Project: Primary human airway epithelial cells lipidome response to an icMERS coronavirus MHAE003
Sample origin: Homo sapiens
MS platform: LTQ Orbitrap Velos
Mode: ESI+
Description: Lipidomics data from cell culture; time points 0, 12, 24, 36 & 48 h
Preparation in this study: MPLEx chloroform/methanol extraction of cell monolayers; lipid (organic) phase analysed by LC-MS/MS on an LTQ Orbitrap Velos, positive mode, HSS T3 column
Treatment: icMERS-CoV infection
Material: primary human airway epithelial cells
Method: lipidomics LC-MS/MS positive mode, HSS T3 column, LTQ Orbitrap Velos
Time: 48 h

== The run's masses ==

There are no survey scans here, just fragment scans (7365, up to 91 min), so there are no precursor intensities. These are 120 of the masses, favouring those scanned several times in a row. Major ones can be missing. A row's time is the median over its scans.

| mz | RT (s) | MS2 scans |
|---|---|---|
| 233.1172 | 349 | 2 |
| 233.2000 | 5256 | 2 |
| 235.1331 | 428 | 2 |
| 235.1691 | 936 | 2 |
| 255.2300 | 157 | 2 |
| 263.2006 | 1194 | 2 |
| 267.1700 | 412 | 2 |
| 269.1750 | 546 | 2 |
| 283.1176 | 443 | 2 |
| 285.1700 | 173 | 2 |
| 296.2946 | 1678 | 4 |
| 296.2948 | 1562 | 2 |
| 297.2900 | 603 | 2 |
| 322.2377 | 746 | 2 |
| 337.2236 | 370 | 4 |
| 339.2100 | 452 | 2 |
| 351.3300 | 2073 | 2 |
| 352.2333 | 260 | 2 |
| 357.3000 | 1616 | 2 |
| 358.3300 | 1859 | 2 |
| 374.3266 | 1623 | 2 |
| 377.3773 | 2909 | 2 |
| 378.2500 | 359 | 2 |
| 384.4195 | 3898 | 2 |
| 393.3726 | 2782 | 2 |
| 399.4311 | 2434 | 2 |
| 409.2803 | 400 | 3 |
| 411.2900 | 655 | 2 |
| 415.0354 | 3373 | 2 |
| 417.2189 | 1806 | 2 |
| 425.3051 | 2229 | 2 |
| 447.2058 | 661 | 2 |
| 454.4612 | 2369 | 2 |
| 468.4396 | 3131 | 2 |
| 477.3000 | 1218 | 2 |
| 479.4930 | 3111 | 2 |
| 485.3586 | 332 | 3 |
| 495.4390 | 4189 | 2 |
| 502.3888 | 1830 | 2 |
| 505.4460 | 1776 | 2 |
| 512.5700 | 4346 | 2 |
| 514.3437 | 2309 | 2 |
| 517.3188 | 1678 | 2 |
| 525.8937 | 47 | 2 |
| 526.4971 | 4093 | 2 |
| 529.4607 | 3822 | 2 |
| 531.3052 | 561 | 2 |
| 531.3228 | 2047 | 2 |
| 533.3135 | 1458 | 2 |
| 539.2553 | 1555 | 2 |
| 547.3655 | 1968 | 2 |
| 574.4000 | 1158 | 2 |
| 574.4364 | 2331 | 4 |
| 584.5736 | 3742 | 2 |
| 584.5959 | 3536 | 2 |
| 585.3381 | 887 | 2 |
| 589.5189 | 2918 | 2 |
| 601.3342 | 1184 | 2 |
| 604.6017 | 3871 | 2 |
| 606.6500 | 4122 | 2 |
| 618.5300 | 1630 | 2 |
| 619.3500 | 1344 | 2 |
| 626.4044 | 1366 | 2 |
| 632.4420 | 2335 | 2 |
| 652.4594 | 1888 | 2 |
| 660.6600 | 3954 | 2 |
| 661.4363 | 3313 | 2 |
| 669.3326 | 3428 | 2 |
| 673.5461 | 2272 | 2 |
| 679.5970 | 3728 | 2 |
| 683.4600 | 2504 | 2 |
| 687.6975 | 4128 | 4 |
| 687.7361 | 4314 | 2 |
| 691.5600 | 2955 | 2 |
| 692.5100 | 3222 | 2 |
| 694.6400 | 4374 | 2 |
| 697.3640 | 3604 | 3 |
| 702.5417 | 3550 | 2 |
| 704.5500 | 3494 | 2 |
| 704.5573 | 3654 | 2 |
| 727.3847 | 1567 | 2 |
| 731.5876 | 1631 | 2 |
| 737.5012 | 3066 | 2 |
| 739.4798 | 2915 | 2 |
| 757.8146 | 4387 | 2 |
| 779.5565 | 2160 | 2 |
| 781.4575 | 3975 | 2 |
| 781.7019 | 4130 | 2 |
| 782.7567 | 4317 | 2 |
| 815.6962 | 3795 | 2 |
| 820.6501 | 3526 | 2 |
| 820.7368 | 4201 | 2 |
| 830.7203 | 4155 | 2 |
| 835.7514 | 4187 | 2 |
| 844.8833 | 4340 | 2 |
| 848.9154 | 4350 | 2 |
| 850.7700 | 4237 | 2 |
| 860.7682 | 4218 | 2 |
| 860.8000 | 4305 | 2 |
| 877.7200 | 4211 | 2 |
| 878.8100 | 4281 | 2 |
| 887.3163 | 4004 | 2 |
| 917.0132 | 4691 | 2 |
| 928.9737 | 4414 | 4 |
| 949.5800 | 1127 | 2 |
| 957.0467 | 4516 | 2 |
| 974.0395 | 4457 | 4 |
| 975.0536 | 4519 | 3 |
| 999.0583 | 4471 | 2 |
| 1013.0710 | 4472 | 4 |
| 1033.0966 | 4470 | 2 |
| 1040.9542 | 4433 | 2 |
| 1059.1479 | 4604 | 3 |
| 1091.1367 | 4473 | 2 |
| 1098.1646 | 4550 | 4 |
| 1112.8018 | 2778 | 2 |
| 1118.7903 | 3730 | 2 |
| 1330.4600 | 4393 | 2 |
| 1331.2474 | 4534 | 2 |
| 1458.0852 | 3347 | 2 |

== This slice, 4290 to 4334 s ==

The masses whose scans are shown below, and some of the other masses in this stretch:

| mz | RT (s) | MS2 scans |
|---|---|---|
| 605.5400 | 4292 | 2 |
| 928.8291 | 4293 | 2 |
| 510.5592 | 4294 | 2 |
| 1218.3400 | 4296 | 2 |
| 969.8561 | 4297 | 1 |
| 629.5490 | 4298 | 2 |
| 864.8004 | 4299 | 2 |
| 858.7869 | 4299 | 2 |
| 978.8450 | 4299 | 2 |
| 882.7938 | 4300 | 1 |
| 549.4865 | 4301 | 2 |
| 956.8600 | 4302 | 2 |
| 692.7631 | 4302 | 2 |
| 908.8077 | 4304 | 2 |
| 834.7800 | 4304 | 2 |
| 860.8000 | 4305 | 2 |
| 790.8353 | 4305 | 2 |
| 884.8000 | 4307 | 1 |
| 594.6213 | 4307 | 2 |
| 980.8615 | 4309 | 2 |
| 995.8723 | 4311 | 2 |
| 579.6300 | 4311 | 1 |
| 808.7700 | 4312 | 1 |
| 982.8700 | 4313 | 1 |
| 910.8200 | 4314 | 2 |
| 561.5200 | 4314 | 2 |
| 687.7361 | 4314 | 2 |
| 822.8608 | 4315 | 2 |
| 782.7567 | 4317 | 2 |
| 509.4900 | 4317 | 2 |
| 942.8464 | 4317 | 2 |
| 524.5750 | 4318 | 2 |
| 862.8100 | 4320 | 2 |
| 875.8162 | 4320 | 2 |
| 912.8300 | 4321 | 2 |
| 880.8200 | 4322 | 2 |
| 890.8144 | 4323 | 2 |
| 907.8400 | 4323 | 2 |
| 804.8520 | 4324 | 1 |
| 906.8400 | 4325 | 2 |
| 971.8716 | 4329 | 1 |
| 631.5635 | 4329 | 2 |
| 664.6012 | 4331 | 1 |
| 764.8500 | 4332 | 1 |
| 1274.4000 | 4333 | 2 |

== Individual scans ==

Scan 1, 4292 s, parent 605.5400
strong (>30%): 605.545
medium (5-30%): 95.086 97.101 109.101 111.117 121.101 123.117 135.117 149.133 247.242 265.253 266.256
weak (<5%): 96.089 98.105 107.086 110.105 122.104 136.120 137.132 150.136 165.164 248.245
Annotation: Ion formula probably C39H71O4+.

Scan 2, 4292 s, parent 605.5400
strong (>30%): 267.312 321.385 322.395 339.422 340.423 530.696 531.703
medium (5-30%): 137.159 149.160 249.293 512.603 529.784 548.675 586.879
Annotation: Ion formula probably C39H71O4+. What was isolated is the M+2 isotope of that ion.

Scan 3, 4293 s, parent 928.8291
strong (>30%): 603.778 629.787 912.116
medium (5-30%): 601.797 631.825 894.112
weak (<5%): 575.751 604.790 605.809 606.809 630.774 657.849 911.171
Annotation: Ion formula probably C59H110NO6+.

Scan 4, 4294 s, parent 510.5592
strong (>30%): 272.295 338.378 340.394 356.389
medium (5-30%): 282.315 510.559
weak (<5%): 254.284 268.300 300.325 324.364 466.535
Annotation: Ion C34H72NO+, likely [M]+ of C34H72NO; structure open. Estimated probability 0.76.
Candidates for C34H72NO [M]+, with the chance of each:
CCCCCCCCCCCCCCCCC[N+](CCO)(CCCC)CCCCCCCCCCC (in silico) 14%
not listed 86%

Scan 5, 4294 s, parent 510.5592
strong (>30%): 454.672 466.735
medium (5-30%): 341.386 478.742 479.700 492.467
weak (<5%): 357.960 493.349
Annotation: Ion formula C34H72NO+; adduct and structure open. This scan alone may not settle the call.

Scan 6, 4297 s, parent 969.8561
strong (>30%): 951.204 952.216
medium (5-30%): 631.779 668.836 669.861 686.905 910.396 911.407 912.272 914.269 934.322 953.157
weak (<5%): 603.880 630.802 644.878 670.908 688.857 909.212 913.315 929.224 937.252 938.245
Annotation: Ion formula probably C61H113N2O6+. This ion alone may not settle the call. Some main peaks are unassigned, so the spectrum may be mixed.

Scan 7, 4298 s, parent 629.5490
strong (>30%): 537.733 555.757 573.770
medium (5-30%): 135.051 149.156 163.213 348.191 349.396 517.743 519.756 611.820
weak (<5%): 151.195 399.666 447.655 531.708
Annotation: Ion formula C41H73O4+; adduct and structure open. This scan alone may not settle the call.

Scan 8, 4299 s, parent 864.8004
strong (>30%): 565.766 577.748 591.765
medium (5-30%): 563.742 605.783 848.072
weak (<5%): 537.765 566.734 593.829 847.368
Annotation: Ion formula probably C54H106NO6+.

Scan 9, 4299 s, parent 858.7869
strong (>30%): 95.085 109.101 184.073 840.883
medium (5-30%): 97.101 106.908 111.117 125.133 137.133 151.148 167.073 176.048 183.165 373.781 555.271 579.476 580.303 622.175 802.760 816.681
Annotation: Low-mass fragments fit 137.133 C10H17+, 111.117 C8H15+, 109.101 C8H13+, 97.101 C7H13+, 95.085 C7H11+.

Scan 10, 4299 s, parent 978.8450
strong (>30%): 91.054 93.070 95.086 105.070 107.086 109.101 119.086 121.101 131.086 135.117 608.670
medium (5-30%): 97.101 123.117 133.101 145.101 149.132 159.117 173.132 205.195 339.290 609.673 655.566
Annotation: Ion formula probably C61H113NNaO6+. This ion alone may not settle the call. Estimated probability 0.75.

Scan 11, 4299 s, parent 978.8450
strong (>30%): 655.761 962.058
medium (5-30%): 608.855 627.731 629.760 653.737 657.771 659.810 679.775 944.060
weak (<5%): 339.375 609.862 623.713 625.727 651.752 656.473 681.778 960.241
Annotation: Ion formula probably C63H112NO6+. This scan alone may not settle the call.

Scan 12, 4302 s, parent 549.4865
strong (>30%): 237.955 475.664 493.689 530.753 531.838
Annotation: Ion formula C35H65O4+; adduct and structure open. This scan alone may not settle the call.

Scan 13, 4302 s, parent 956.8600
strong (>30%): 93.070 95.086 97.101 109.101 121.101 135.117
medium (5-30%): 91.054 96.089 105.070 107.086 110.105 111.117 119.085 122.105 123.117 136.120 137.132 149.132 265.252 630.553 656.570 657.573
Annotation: Tentative: TG 58:4 (C61H110O6, [M+NH4]+). Only the total of carbons and double bonds is known.

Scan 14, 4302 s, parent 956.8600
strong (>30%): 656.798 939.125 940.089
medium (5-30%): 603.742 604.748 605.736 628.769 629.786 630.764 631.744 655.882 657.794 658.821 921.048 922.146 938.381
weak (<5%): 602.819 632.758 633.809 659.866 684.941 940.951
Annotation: Ion formula probably C61H114NO6+. Some main peaks are unassigned, so the spectrum may be mixed.

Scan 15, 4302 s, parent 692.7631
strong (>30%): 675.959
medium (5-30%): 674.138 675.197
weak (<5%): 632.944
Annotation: Reads as inorganic or metal-containing ion. This scan alone may not settle the call. Estimated probability 0.71.

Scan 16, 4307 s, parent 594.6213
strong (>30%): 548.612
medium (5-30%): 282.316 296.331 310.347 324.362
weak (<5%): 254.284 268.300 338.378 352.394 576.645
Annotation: Ion formula probably C39H80NO2+. Estimated probability 0.57. Likely class: Carboxylic acids and derivatives.

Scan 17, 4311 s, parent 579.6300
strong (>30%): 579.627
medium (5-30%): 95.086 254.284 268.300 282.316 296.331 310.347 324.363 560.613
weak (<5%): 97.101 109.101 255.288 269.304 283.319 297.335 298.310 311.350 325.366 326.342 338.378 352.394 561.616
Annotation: Low-mass fragments fit 109.101 C8H13+, 97.101 C7H13+, 95.086 C7H11+.

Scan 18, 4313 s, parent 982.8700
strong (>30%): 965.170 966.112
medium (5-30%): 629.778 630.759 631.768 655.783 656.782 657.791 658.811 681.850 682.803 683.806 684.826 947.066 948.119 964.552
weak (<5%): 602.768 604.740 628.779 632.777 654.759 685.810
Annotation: Ion formula probably C63H114NO6+. What was isolated is the M+2 isotope of that ion.

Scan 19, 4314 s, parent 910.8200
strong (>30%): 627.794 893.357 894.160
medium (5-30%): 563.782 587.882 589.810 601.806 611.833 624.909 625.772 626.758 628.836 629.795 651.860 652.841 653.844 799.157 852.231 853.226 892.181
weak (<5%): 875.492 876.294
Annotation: Ion formula probably C59H108NO5+. This scan alone may not settle the call.

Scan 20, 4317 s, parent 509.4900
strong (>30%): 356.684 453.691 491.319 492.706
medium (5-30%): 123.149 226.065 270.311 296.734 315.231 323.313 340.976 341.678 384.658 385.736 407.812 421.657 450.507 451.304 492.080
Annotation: Ion formula probably C33H65O3+. This scan alone may not settle the call.

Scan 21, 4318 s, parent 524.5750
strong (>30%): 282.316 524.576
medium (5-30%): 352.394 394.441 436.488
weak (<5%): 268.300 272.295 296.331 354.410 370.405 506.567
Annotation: Ion C35H74NO+, likely [M]+ of C35H74NO; structure open. Estimated probability 0.76.

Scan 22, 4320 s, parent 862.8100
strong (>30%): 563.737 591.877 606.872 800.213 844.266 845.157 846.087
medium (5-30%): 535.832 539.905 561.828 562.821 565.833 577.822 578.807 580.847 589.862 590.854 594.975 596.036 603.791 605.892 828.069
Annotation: Ion formula probably C55H106NO5+. What was isolated is the M+2 isotope of that ion.

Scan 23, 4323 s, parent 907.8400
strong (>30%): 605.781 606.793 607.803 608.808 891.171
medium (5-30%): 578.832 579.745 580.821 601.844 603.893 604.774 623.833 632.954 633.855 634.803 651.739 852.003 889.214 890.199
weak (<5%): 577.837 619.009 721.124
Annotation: Ion formula C56H111N2O6+; adduct and structure open. This ion alone may not settle the call.

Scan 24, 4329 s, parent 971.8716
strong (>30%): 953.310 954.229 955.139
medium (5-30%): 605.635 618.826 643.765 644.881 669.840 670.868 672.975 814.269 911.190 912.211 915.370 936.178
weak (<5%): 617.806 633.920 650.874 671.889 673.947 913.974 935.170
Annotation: Ion formula probably C61H115N2O6+. This ion alone may not settle the call. Some main peaks are unassigned, so the spectrum may be mixed.

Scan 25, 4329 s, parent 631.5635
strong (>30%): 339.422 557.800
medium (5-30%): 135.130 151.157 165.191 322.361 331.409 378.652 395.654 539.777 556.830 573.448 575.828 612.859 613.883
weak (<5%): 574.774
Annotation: Ion formula C41H75O4+; adduct and structure open. This scan alone may not settle the call.

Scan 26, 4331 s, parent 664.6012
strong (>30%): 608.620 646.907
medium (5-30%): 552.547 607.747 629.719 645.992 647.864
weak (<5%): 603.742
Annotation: Reads as inorganic or metal-containing ion. This scan alone may not settle the call. Estimated probability 0.75.

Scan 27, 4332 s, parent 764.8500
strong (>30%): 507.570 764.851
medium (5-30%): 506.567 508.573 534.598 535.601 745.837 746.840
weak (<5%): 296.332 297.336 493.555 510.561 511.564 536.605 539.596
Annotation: Ion formula probably C52H108NO+. What was isolated is the M+2 isotope of that ion.

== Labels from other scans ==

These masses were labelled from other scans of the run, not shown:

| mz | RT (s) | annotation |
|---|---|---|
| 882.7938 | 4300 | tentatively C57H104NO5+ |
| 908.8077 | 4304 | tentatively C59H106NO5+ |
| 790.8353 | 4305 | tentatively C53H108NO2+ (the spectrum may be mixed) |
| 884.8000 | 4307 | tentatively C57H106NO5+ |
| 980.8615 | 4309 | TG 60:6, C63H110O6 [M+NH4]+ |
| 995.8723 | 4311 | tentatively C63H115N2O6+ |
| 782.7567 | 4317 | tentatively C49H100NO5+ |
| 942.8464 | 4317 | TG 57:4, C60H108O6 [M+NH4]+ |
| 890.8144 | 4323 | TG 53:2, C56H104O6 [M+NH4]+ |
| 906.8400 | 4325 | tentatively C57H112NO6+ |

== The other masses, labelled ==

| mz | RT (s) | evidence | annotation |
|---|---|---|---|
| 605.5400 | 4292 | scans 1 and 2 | perhaps an isotope peak of C39H71O4+ |
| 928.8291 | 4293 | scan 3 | tentatively C59H110NO6+ |
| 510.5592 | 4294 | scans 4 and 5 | probably C34H72NO [M]+ |
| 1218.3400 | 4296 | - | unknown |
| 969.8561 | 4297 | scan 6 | tentatively C61H113N2O6+ (the spectrum may be mixed) |
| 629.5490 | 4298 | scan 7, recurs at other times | probably C41H73O4+ (perhaps background, or a peak's tail) |
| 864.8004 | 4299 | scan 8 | tentatively C54H106NO6+ |
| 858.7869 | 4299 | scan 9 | unknown |
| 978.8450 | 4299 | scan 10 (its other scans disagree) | tentatively C61H113NNaO6+ |
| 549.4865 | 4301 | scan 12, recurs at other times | probably C35H65O4+ (perhaps background, or a peak's tail) |
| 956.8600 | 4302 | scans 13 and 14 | tentatively TG 58:4 or an isomer, C61H110O6 [M+NH4]+ |
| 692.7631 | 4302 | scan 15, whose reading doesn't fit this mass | unknown |
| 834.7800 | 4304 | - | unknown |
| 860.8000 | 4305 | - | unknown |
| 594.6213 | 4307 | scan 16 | tentatively C39H80NO2+ |
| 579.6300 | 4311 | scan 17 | unknown |
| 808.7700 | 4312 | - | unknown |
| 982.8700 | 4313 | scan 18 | perhaps an isotope peak of C63H114NO6+ |
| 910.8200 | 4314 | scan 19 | tentatively C59H108NO5+ |
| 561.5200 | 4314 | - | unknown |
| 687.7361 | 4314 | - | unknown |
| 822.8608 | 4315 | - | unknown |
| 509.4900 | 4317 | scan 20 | tentatively C33H65O3+ |
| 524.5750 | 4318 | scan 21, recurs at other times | probably C35H74NO [M]+ (perhaps background, or a peak's tail) |
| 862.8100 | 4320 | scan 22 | perhaps an isotope peak of C55H106NO5+ |
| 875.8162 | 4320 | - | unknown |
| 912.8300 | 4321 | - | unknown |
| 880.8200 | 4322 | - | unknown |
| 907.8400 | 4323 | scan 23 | probably C56H111N2O6+ |
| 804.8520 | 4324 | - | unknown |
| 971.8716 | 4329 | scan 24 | tentatively C61H115N2O6+ (the spectrum may be mixed) |
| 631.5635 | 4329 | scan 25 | probably C41H75O4+ |
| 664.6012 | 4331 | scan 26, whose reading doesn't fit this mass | unknown |
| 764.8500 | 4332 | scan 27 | perhaps an isotope peak of C52H108NO+ |
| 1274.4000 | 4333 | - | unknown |